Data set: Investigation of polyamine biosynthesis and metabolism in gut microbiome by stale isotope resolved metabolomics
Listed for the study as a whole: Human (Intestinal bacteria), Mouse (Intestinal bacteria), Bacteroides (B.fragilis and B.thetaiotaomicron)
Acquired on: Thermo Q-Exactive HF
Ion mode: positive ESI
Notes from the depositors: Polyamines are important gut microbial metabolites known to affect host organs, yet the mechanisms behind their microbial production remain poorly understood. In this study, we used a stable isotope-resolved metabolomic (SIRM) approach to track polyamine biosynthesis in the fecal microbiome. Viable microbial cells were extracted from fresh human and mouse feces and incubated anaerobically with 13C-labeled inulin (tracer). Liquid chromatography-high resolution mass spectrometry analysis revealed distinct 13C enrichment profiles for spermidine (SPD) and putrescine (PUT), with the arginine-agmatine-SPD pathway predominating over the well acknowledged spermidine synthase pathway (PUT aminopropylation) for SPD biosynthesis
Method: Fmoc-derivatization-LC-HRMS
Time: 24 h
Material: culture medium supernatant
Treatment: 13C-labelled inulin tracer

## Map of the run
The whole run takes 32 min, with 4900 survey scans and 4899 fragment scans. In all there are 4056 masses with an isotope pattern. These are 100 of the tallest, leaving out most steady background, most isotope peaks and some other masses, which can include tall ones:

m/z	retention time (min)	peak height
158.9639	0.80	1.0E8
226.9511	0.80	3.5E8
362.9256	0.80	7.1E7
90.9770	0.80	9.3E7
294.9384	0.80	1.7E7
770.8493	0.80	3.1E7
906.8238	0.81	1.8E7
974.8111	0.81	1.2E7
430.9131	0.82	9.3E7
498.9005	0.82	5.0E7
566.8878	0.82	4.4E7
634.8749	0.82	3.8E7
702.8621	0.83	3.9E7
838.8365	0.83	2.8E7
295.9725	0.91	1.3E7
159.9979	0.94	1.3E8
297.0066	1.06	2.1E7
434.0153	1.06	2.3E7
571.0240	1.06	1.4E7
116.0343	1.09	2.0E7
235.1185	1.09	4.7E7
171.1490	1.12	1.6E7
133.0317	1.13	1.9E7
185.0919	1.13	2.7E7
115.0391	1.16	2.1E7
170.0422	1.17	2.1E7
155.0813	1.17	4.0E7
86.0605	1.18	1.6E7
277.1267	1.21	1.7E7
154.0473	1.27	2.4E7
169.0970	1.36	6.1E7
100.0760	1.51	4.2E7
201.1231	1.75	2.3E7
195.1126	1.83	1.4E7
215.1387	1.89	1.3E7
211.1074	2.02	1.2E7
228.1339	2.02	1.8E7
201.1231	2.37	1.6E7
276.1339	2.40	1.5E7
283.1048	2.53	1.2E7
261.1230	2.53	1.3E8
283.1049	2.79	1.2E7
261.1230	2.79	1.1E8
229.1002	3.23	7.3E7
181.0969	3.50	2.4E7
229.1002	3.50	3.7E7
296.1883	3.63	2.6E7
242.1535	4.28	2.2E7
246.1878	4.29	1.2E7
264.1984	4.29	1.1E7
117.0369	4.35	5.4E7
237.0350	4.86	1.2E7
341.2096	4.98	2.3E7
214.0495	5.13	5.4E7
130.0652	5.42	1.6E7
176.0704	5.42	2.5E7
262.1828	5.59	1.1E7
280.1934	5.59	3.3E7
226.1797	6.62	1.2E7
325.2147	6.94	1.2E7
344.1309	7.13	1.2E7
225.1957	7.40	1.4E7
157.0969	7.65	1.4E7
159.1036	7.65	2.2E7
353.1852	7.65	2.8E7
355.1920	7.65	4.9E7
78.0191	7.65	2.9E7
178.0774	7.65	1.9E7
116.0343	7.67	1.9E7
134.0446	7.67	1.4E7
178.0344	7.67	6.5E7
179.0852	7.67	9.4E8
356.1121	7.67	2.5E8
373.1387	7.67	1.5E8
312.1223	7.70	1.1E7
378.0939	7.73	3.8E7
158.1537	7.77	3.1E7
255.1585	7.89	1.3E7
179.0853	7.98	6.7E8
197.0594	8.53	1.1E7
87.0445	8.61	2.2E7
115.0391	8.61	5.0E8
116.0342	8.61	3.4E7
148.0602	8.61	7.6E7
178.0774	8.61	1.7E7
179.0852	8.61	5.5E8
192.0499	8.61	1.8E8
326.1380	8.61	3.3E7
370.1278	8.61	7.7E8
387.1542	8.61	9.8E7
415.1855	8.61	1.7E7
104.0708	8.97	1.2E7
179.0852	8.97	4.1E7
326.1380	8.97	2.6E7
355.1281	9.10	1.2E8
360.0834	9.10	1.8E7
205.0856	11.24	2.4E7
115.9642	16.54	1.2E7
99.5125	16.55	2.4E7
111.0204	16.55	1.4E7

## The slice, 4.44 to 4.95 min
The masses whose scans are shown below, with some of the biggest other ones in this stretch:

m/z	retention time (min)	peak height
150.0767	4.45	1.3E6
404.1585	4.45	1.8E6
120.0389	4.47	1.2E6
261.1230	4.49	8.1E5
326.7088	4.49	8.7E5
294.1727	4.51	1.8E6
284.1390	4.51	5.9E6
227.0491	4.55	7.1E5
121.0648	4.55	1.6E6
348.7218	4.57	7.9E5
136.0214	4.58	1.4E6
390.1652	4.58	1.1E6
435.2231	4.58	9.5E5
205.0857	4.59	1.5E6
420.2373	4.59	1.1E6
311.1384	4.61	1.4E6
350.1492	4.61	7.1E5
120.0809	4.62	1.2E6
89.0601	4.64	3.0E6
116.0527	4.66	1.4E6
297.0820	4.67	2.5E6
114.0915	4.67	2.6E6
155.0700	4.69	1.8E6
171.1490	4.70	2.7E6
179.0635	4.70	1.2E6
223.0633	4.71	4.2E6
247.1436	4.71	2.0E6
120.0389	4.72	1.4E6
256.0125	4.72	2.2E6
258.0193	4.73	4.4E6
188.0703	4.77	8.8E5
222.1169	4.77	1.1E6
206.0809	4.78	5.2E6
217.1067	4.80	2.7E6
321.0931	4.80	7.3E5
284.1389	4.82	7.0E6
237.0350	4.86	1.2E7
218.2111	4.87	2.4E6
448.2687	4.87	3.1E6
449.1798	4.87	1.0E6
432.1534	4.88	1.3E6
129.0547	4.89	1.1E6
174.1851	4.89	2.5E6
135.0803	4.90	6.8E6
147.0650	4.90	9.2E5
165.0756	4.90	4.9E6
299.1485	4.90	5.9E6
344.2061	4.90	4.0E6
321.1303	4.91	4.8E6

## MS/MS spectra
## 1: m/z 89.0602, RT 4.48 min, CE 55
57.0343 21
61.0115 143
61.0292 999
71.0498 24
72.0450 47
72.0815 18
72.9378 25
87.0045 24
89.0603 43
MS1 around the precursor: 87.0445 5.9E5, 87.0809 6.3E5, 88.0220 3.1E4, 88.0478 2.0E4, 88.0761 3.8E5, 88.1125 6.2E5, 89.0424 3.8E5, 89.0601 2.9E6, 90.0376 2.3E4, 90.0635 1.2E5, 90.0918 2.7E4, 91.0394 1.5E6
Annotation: Ion C4H9O2+, likely [M+H]+ of C4H8O2; structure open.
Assigned peaks: 61.0292 C2H5O2+ (C2H4 lost) | 89.0603 C4H9O2+ (precursor)
Candidates for C4H8O2 [M+H]+, with the chance of each: Ethyl acetate, CCOC(C)=O, p=41% | 2-methoxy-3-methyloxirane, COC1OC1C, p=5% | 2-methyloxetan-2-ol, CC1(O)CCO1, p=4% | something else, p=50%

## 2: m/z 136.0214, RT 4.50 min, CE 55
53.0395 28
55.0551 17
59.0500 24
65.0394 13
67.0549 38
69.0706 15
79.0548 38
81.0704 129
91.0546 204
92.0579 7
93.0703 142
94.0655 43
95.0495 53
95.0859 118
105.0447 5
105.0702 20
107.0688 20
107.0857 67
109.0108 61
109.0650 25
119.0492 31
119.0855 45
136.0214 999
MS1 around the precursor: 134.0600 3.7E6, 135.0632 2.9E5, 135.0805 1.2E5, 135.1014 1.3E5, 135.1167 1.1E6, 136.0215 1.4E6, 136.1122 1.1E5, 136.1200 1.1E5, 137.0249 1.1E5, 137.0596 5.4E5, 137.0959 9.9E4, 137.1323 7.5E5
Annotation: Best ion formula, uncertain: C7H6NS+.

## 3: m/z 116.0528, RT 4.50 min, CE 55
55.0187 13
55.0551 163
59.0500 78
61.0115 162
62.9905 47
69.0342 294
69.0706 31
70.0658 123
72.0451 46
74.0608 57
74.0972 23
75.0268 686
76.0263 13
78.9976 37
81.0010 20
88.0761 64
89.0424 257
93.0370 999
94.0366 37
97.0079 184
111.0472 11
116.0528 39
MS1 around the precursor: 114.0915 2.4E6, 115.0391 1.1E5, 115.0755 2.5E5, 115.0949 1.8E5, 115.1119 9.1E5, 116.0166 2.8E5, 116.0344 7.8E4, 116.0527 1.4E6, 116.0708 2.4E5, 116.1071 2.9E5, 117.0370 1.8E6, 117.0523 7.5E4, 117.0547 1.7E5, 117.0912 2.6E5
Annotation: Best ion formula, uncertain: C5H10NS+.

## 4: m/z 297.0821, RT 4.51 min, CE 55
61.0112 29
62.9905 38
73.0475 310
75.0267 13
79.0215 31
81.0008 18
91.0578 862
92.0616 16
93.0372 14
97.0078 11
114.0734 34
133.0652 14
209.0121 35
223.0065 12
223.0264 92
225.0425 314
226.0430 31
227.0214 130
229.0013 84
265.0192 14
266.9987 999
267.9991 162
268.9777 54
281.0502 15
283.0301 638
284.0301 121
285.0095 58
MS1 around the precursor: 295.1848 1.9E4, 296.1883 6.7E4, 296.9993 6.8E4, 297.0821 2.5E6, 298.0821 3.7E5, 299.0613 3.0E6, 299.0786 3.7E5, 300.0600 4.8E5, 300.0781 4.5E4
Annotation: Likely siloxane background ion.

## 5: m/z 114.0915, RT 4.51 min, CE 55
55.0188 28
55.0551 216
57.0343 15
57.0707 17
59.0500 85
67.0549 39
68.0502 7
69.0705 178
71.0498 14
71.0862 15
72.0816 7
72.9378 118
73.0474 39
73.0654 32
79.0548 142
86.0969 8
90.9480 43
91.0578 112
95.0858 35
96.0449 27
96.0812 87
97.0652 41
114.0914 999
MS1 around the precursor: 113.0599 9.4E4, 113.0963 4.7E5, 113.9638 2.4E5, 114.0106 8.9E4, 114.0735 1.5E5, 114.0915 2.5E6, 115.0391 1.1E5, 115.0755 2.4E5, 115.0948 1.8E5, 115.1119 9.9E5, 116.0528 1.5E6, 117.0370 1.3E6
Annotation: Ion C6H12NO+, likely [M+H]+ of C6H11NO; structure open.
Assigned peaks: 55.0188 C3H3O+ (C3H9N lost) | 55.0551 C4H7+ (C2H5NO lost) | 57.0343 C3H5O+ (C3H7N lost) | 57.0707 C4H9+ (C2H3NO lost) | 59.0500 C3H7O+ (C3H5N lost) | 67.0549 C5H7+ (CH5NO lost) | 69.0705 C5H9+ (CH3NO lost) | 71.0498 C4H7O+ (C2H5N lost) | 71.0862 C5H11+ (HNCO lost) | 73.0654 C4H9O+ (C2H3N lost) | 79.0548 C6H7+ (H2O + NH3 lost) | 96.0812 C6H10N+ (H2O lost) | 97.0652 C6H9O+ (NH3 lost) | 114.0914 C6H12NO+ (precursor)
Candidates for C6H11NO [M+H]+, with the chance of each: Caprolactam, OC1=NCCCCC1, p=42% | something else, p=58%

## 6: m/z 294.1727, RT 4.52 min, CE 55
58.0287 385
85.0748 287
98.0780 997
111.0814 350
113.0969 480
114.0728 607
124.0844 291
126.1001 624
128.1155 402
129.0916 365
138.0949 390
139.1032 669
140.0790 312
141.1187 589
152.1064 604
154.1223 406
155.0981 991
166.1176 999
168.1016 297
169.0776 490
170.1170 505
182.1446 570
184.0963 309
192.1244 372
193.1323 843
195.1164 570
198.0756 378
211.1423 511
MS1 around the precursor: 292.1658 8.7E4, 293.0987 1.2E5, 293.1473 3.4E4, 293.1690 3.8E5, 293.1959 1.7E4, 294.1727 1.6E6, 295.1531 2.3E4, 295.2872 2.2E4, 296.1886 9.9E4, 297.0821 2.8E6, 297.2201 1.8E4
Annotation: Low-mass fragments fit 129.0916 C7H13O2+, 58.0287 C2H4NO+. No formula scored well. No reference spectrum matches.

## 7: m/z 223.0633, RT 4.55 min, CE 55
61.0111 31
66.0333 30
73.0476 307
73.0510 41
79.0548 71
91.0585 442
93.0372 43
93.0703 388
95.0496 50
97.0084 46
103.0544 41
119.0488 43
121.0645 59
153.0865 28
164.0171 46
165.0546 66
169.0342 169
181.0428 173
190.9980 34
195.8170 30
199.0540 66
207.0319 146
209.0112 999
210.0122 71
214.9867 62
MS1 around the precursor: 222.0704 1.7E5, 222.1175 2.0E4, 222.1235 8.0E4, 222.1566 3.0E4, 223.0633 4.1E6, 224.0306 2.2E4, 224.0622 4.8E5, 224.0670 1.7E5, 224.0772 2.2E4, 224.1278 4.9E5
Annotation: Low-mass fragments fit 121.0645 C8H9O+, 95.0496 C6H7O+, 93.0703 C7H9+. No formula scored well. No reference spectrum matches.

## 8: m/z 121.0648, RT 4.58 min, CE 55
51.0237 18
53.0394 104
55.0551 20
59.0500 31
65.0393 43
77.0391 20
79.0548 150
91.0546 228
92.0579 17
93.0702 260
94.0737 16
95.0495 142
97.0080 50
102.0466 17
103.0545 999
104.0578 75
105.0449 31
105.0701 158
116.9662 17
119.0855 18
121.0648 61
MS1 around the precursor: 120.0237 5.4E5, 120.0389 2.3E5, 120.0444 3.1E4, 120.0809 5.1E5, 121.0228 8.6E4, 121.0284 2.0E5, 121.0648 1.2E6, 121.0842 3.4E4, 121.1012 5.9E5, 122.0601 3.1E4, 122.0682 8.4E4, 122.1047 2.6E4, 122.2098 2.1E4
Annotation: Ion formula C8H9O+; adduct and structure open. Likely class: Benzene and substituted derivatives.
Assigned peaks: 53.0394 C4H5+ (C4H4O lost) | 65.0393 C5H5+ (C3H4O lost) | 79.0548 C6H7+ (C2H2O lost) | 91.0546 C7H7+ (CH2O lost) | 93.0702 C7H9+ (CO lost) | 95.0495 C6H7O+ (C2H2 lost) | 103.0545 C8H7+ (H2O lost) | 121.0648 C8H9O+ (precursor)

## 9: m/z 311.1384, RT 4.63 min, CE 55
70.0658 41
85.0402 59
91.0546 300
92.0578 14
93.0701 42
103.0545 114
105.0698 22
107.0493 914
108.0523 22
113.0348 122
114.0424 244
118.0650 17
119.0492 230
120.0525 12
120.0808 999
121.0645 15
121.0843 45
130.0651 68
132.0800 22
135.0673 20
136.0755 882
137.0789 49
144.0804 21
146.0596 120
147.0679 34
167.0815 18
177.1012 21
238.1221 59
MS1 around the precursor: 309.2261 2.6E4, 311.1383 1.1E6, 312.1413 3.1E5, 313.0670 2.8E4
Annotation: Likely cyclo(L-Tyr-Phe), O=C1NC(Cc2ccc(O)cc2)C(=O)NC1Cc1ccccc1 or a close isomer (C18H18N2O3, [M+H]+). Likely class: Carboxylic acids and derivatives.
Assigned peaks: 70.0658 C4H8N+ | 85.0402 C3H5N2O+ | 91.0546 C7H7+ | 93.0701 C7H9+ | 103.0545 C8H7+ | 107.0493 C7H7O+ | 113.0348 C4H5N2O2+ | 119.0492 C8H7O+ | 120.0808 C8H10N+ | 130.0651 C9H8N+ | 136.0755 C8H10NO+ | 146.0596 C9H8NO+ | 238.1221 C16H16NO+ (C2H3NO2 lost)

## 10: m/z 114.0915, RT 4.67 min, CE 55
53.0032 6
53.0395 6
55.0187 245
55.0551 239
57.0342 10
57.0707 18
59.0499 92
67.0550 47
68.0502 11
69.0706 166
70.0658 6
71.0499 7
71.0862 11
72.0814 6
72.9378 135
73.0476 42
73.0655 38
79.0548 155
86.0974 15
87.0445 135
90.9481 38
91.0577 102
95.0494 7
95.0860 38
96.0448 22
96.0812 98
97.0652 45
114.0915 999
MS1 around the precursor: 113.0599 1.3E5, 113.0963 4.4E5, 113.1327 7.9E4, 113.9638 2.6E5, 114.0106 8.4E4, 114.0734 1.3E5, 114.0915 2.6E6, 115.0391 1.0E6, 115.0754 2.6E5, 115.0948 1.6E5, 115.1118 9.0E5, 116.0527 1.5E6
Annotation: Ion C6H12NO+, likely [M+H]+ of C6H11NO; structure open.
Assigned peaks: 55.0187 C3H3O+ (C3H9N lost) | 55.0551 C4H7+ (C2H5NO lost) | 57.0707 C4H9+ (C2H3NO lost) | 59.0499 C3H7O+ (C3H5N lost) | 67.0550 C5H7+ (CH5NO lost) | 68.0502 C4H6N+ (C2H6O lost) | 69.0706 C5H9+ (CH3NO lost) | 71.0862 C5H11+ (HNCO lost) | 73.0655 C4H9O+ (C2H3N lost) | 79.0548 C6H7+ (H2O + NH3 lost) | 86.0974 C5H12N+ (CO lost) | 96.0812 C6H10N+ (H2O lost) | 97.0652 C6H9O+ (NH3 lost) | 114.0915 C6H12NO+ (precursor)
Candidates, with the chance of each: Caprolactam, OC1=NCCCCC1 as [M+H]+, p=7% | Aminocaproic acid, NCCCCCC(=O)O as [M+H-H2O]+, p=5% | something else, p=88%

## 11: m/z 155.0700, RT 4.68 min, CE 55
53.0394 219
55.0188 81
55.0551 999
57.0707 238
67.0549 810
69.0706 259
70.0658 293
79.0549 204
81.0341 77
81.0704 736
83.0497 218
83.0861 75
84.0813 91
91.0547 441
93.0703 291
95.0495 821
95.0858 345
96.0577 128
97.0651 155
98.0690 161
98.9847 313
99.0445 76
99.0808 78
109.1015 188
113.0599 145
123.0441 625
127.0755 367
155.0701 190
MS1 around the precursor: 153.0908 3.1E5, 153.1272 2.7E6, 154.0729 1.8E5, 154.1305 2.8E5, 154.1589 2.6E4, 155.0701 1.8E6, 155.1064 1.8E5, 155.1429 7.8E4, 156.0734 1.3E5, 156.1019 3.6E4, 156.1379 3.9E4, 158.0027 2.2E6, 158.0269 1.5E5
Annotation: Precursor loses CH4O to 123.0441, C2H4O2 to 95.0495, CH2O2 + H2O to 91.0547, C2H2O3 to 81.0704. Low-mass fragments fit 127.0755 C7H11O2+, 123.0441 C7H7O2+, 113.0599 C6H9O2+, 99.0808 C6H11O+, 99.0445 C5H7O2+, 97.0651 C6H9O+, 95.0858 C7H11+, 95.0495 C6H7O+, 93.0703 C7H9+, 91.0547 C7H7+, 83.0497 C5H7O+, 81.0704 C6H9+. Often a marker: 91.0547 (benzyl or tropylium); isomers are possible. No formula scored well. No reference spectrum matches.

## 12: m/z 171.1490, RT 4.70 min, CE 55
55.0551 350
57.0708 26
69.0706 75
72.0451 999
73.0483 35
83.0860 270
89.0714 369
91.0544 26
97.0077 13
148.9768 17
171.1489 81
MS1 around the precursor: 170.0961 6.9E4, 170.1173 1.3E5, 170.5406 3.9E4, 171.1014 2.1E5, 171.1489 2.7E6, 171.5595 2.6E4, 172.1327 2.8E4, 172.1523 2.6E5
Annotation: Ion C9H19N2O+, likely [M+H]+ of C9H18N2O; structure open.
Assigned peaks: 55.0551 C4H7+ | 69.0706 C5H9+ | 72.0451 C3H6NO+ (C6H13N lost) | 83.0860 C6H11+ (C3H8N2O lost) | 89.0714 C3H9N2O+ (C6H10 lost) | 171.1489 C9H19N2O+ (precursor)
Candidates for C9H18N2O [M+H]+, with the chance of each: 3-Cyclohexyl-1,1-dimethylurea, CN(C)C(=O)NC1CCCCC1, p=27% | something else, p=73%

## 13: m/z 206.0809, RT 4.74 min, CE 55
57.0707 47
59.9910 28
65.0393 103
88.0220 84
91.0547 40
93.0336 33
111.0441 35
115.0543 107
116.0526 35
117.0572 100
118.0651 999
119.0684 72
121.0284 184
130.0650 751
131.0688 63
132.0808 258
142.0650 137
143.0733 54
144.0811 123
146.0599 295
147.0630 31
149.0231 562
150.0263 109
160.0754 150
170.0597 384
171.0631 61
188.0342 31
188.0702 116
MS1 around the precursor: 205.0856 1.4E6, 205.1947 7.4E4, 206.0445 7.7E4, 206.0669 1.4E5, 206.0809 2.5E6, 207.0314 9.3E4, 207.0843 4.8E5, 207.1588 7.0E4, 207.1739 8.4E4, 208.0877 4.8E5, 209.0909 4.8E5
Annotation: [M+H]+ of C11H11NO3. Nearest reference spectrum Indolelactic acid, O=C(O)C(O)Cc1c[nH]c2ccccc12; the fit is partial, so an isomer is as likely. Compound class: Organoheterocyclic compounds > Indoles and derivatives.
Assigned peaks: 91.0547 C7H7+ | 115.0543 C9H7+ (C2H5NO3 lost) | 118.0651 C8H8N+ (C3H4O3 lost) | 130.0650 C9H8N+ (C2H4O3 lost) | 132.0808 C9H10N+ (C2H2O3 lost) | 142.0650 C10H8N+ (CH2O2 + H2O lost) | 144.0811 C10H10N+ (CH2O3 lost) | 146.0599 C9H8NO+ (C2H4O2 lost) | 160.0754 C10H10NO+ (CH2O2 lost) | 170.0597 C11H8NO+ (2 H2O lost) | 188.0702 C11H10NO2+ (H2O lost)

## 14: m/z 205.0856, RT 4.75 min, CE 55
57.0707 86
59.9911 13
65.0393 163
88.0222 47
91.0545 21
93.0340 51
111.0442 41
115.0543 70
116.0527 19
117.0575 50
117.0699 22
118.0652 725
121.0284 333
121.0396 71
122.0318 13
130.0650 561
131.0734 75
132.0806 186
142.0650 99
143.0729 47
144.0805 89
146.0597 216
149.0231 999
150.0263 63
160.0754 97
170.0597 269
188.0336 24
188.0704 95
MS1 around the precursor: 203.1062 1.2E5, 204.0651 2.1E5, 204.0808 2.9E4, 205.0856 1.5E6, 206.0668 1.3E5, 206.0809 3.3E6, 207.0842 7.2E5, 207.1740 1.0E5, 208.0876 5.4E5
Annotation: Ion formula C12H13O3+; adduct and structure open. Much of the strong signal is not assigned to this ion.

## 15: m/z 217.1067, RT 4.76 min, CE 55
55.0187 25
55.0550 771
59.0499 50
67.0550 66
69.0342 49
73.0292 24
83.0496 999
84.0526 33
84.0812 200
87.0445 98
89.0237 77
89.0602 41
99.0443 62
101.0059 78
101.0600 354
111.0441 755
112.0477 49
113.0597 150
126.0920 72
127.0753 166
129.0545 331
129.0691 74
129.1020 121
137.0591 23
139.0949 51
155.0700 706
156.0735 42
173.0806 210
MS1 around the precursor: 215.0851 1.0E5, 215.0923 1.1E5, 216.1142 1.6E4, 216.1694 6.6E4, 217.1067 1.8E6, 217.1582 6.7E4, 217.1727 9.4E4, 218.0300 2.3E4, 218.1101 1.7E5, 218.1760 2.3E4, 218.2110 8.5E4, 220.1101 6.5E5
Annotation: Precursor loses C6H10O5 to 55.0550. Low-mass fragments fit 155.0700 C8H11O3+, 129.0545 C6H9O3+, 127.0753 C7H11O2+, 113.0597 C6H9O2+, 111.0441 C6H7O2+, 101.0600 C5H9O2+, 99.0443 C5H7O2+, 89.0237 C3H5O3+, 87.0445 C4H7O2+, 84.0812 C5H10N+, 83.0496 C5H7O+. Often a marker: 84.0812 (lysine or pipecolate immonium); isomers are possible. No formula scored well. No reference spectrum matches.

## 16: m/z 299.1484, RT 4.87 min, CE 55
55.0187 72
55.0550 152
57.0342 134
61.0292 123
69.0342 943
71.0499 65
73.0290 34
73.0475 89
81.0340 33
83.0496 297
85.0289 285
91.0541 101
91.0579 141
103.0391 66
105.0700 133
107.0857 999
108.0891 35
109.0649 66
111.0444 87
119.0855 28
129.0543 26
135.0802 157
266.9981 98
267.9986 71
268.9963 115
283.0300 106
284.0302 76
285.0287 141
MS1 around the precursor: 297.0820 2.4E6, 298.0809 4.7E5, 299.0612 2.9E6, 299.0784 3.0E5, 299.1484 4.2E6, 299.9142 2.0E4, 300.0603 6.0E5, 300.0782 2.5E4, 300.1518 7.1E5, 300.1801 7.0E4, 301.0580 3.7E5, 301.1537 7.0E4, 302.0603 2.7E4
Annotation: Ion C15H23O6+, likely [M+H]+ of C15H22O6; structure open.
Assigned peaks: 55.0187 C3H3O+ | 55.0550 C4H7+ | 57.0342 C3H5O+ | 61.0292 C2H5O2+ | 69.0342 C4H5O+ | 71.0499 C4H7O+ | 83.0496 C5H7O+ | 85.0289 C4H5O2+ | 91.0541 C7H7+ | 103.0391 C4H7O3+ | 105.0700 C8H9+ | 107.0857 C8H11+ | 109.0649 C7H9O+ | 111.0444 C6H7O2+ | 135.0802 C9H11O+

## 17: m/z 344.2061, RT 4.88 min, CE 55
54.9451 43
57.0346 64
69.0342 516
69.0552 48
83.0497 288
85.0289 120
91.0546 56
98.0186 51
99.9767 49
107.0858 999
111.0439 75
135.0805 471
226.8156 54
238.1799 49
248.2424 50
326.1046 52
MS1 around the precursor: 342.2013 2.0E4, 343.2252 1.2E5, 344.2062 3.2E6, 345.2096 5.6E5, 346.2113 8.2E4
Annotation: Ion C17H30NO6+, likely [M+NH4]+ of C17H26O6; structure open.
Assigned peaks: 69.0342 C4H5O+ | 83.0497 C5H7O+ | 85.0289 C4H5O2+ | 91.0546 C7H7+ | 107.0858 C8H11+ | 111.0439 C6H7O2+ | 135.0805 C9H11O+ | 238.1799 C14H24NO2+

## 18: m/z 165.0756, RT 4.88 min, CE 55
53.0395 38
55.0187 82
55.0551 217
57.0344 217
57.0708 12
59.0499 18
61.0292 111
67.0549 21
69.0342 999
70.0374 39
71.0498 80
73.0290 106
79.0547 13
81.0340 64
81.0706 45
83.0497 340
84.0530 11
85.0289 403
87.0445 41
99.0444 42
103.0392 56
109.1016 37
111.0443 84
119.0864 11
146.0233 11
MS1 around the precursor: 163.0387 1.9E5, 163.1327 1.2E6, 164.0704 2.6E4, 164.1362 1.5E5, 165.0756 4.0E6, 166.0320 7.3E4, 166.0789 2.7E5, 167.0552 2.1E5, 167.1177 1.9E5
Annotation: Ion formula C6H13O5+; adduct and structure open. Likely class: Organooxygen compounds.
Assigned peaks: 55.0187 C3H3O+ | 55.0551 C4H7+ | 57.0344 C3H5O+ | 61.0292 C2H5O2+ | 69.0342 C4H5O+ | 71.0498 C4H7O+ (C2H6O4 lost) | 73.0290 C3H5O2+ (C3H8O3 lost) | 81.0340 C5H5O+ | 83.0497 C5H7O+ | 85.0289 C4H5O2+ | 87.0445 C4H7O2+ (C2H6O3 lost) | 99.0444 C5H7O2+ | 103.0392 C4H7O3+ (C2H6O2 lost) | 111.0443 C6H7O2+ (3 H2O lost)

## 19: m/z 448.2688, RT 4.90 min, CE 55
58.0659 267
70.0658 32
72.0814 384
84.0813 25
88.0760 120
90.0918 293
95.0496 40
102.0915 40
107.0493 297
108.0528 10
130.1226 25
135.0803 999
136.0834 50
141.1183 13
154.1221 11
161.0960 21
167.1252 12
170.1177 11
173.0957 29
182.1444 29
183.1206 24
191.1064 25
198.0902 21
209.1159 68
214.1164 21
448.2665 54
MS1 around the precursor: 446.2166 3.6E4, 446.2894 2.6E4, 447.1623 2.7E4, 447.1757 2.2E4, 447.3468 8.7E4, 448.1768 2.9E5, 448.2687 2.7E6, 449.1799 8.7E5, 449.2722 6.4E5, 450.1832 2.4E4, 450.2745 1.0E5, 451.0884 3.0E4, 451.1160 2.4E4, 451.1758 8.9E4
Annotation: Best ion formula, uncertain: C25H38NO6+. Likely class: Benzene and substituted derivatives.
Assigned peaks: 58.0659 C3H8N+ | 72.0814 C4H10N+ | 88.0760 C4H10NO+ | 90.0918 C4H12NO+ | 95.0496 C6H7O+ | 102.0915 C5H12NO+ | 107.0493 C7H7O+ | 135.0803 C9H11O+ | 448.2665 C25H38NO6+ (precursor)
Candidates for C25H38NO6 [M]+, with the chance of each: CC(C)(c1ccc(OCC(O)CO)cc1)c1ccc(OCC(O)C[N+](C)(C)CCO)cc1 (in silico), p=17% | something else, p=83%

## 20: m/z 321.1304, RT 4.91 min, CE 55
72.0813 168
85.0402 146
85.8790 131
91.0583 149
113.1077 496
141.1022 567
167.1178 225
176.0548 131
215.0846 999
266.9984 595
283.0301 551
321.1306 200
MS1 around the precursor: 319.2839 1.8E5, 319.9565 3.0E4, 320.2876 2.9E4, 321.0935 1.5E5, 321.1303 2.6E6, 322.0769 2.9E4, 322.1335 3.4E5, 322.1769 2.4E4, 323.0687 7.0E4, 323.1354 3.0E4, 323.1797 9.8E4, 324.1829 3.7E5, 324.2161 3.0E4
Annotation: Comes out with scan 16, and together they fit one molecule, C15H22O6, as [M+H]+ there and [M+Na]+ here. So this ion is probably C15H22NaO6+.

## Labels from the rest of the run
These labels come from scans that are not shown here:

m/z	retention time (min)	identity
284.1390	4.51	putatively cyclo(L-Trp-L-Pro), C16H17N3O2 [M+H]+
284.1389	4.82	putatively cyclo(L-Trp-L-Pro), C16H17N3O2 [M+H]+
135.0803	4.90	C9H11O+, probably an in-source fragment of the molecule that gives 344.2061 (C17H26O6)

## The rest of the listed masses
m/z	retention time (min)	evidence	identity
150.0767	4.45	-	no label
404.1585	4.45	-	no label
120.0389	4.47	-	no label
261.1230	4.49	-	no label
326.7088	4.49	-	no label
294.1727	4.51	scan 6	no label
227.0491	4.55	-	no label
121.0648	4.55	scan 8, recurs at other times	C8H9O+ (perhaps background, or a peak's tail)
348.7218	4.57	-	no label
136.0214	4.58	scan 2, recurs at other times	tentatively C7H6NS+ (perhaps background, or a peak's tail)
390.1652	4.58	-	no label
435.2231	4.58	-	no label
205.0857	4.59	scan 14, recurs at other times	probably C12H13O3+ (the spectrum may be mixed) (perhaps background, or a peak's tail)
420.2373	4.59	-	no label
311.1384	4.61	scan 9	likely cyclo(L-Tyr-Phe) or an isomer, C18H18N2O3 [M+H]+
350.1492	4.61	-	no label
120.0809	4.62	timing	probably an in-source fragment of the molecule that gives 311.1384 (likely cyclo(L-Tyr-Phe) or an isomer)
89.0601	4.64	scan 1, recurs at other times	probably C4H8O2 [M+H]+ (perhaps background, or a peak's tail)
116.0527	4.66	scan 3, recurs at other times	tentatively C5H10NS+ (perhaps background, or a peak's tail)
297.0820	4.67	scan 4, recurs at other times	probably a siloxane background ion (perhaps background, or a peak's tail)
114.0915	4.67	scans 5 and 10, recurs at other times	probably C6H11NO [M+H]+ (perhaps background, or a peak's tail)
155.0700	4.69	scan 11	no label
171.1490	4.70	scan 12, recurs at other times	probably C9H18N2O [M+H]+ (perhaps background, or a peak's tail)
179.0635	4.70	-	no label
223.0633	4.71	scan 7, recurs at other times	no label (perhaps background, or a peak's tail)
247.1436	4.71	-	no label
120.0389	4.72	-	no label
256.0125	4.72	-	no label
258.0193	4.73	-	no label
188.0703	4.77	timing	probably [M+H-H2O]+ of the molecule that gives 206.0809 (tentatively Indolelactic acid or an isomer)
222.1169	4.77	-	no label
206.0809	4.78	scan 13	tentatively Indolelactic acid or an isomer, C11H11NO3 [M+H]+
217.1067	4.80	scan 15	no label
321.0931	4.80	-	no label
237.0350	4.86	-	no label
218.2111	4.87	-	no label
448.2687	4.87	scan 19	tentatively C25H38NO6+
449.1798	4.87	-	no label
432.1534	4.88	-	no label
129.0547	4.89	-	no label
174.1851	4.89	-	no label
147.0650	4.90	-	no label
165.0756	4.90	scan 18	C6H13O5+
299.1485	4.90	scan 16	probably C15H22O6 [M+H]+
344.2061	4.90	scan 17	probably C17H26O6 [M+NH4]+
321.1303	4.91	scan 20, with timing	probably [M+Na]+ of the molecule that gives 299.1485 (C15H22O6)

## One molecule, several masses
- At 4.61 min, 2 masses probably come from one molecule, likely cyclo(L-Tyr-Phe) or an isomer (C18H18N2O3): 311.1384 [M+H]+ and 120.0809 fragment.
- At 4.78 min, 2 masses probably come from one molecule, tentatively Indolelactic acid or an isomer (C11H11NO3): 206.0809 [M+H]+ and 188.0703 [M+H-H2O]+.
- At 4.90 min, 2 masses probably come from one molecule, C15H22O6: 299.1485 [M+H]+ and 321.1303 [M+Na]+.
- At 4.90 min, 2 masses probably come from one molecule, C17H26O6: 344.2061 [M+NH4]+ and 135.0803 fragment.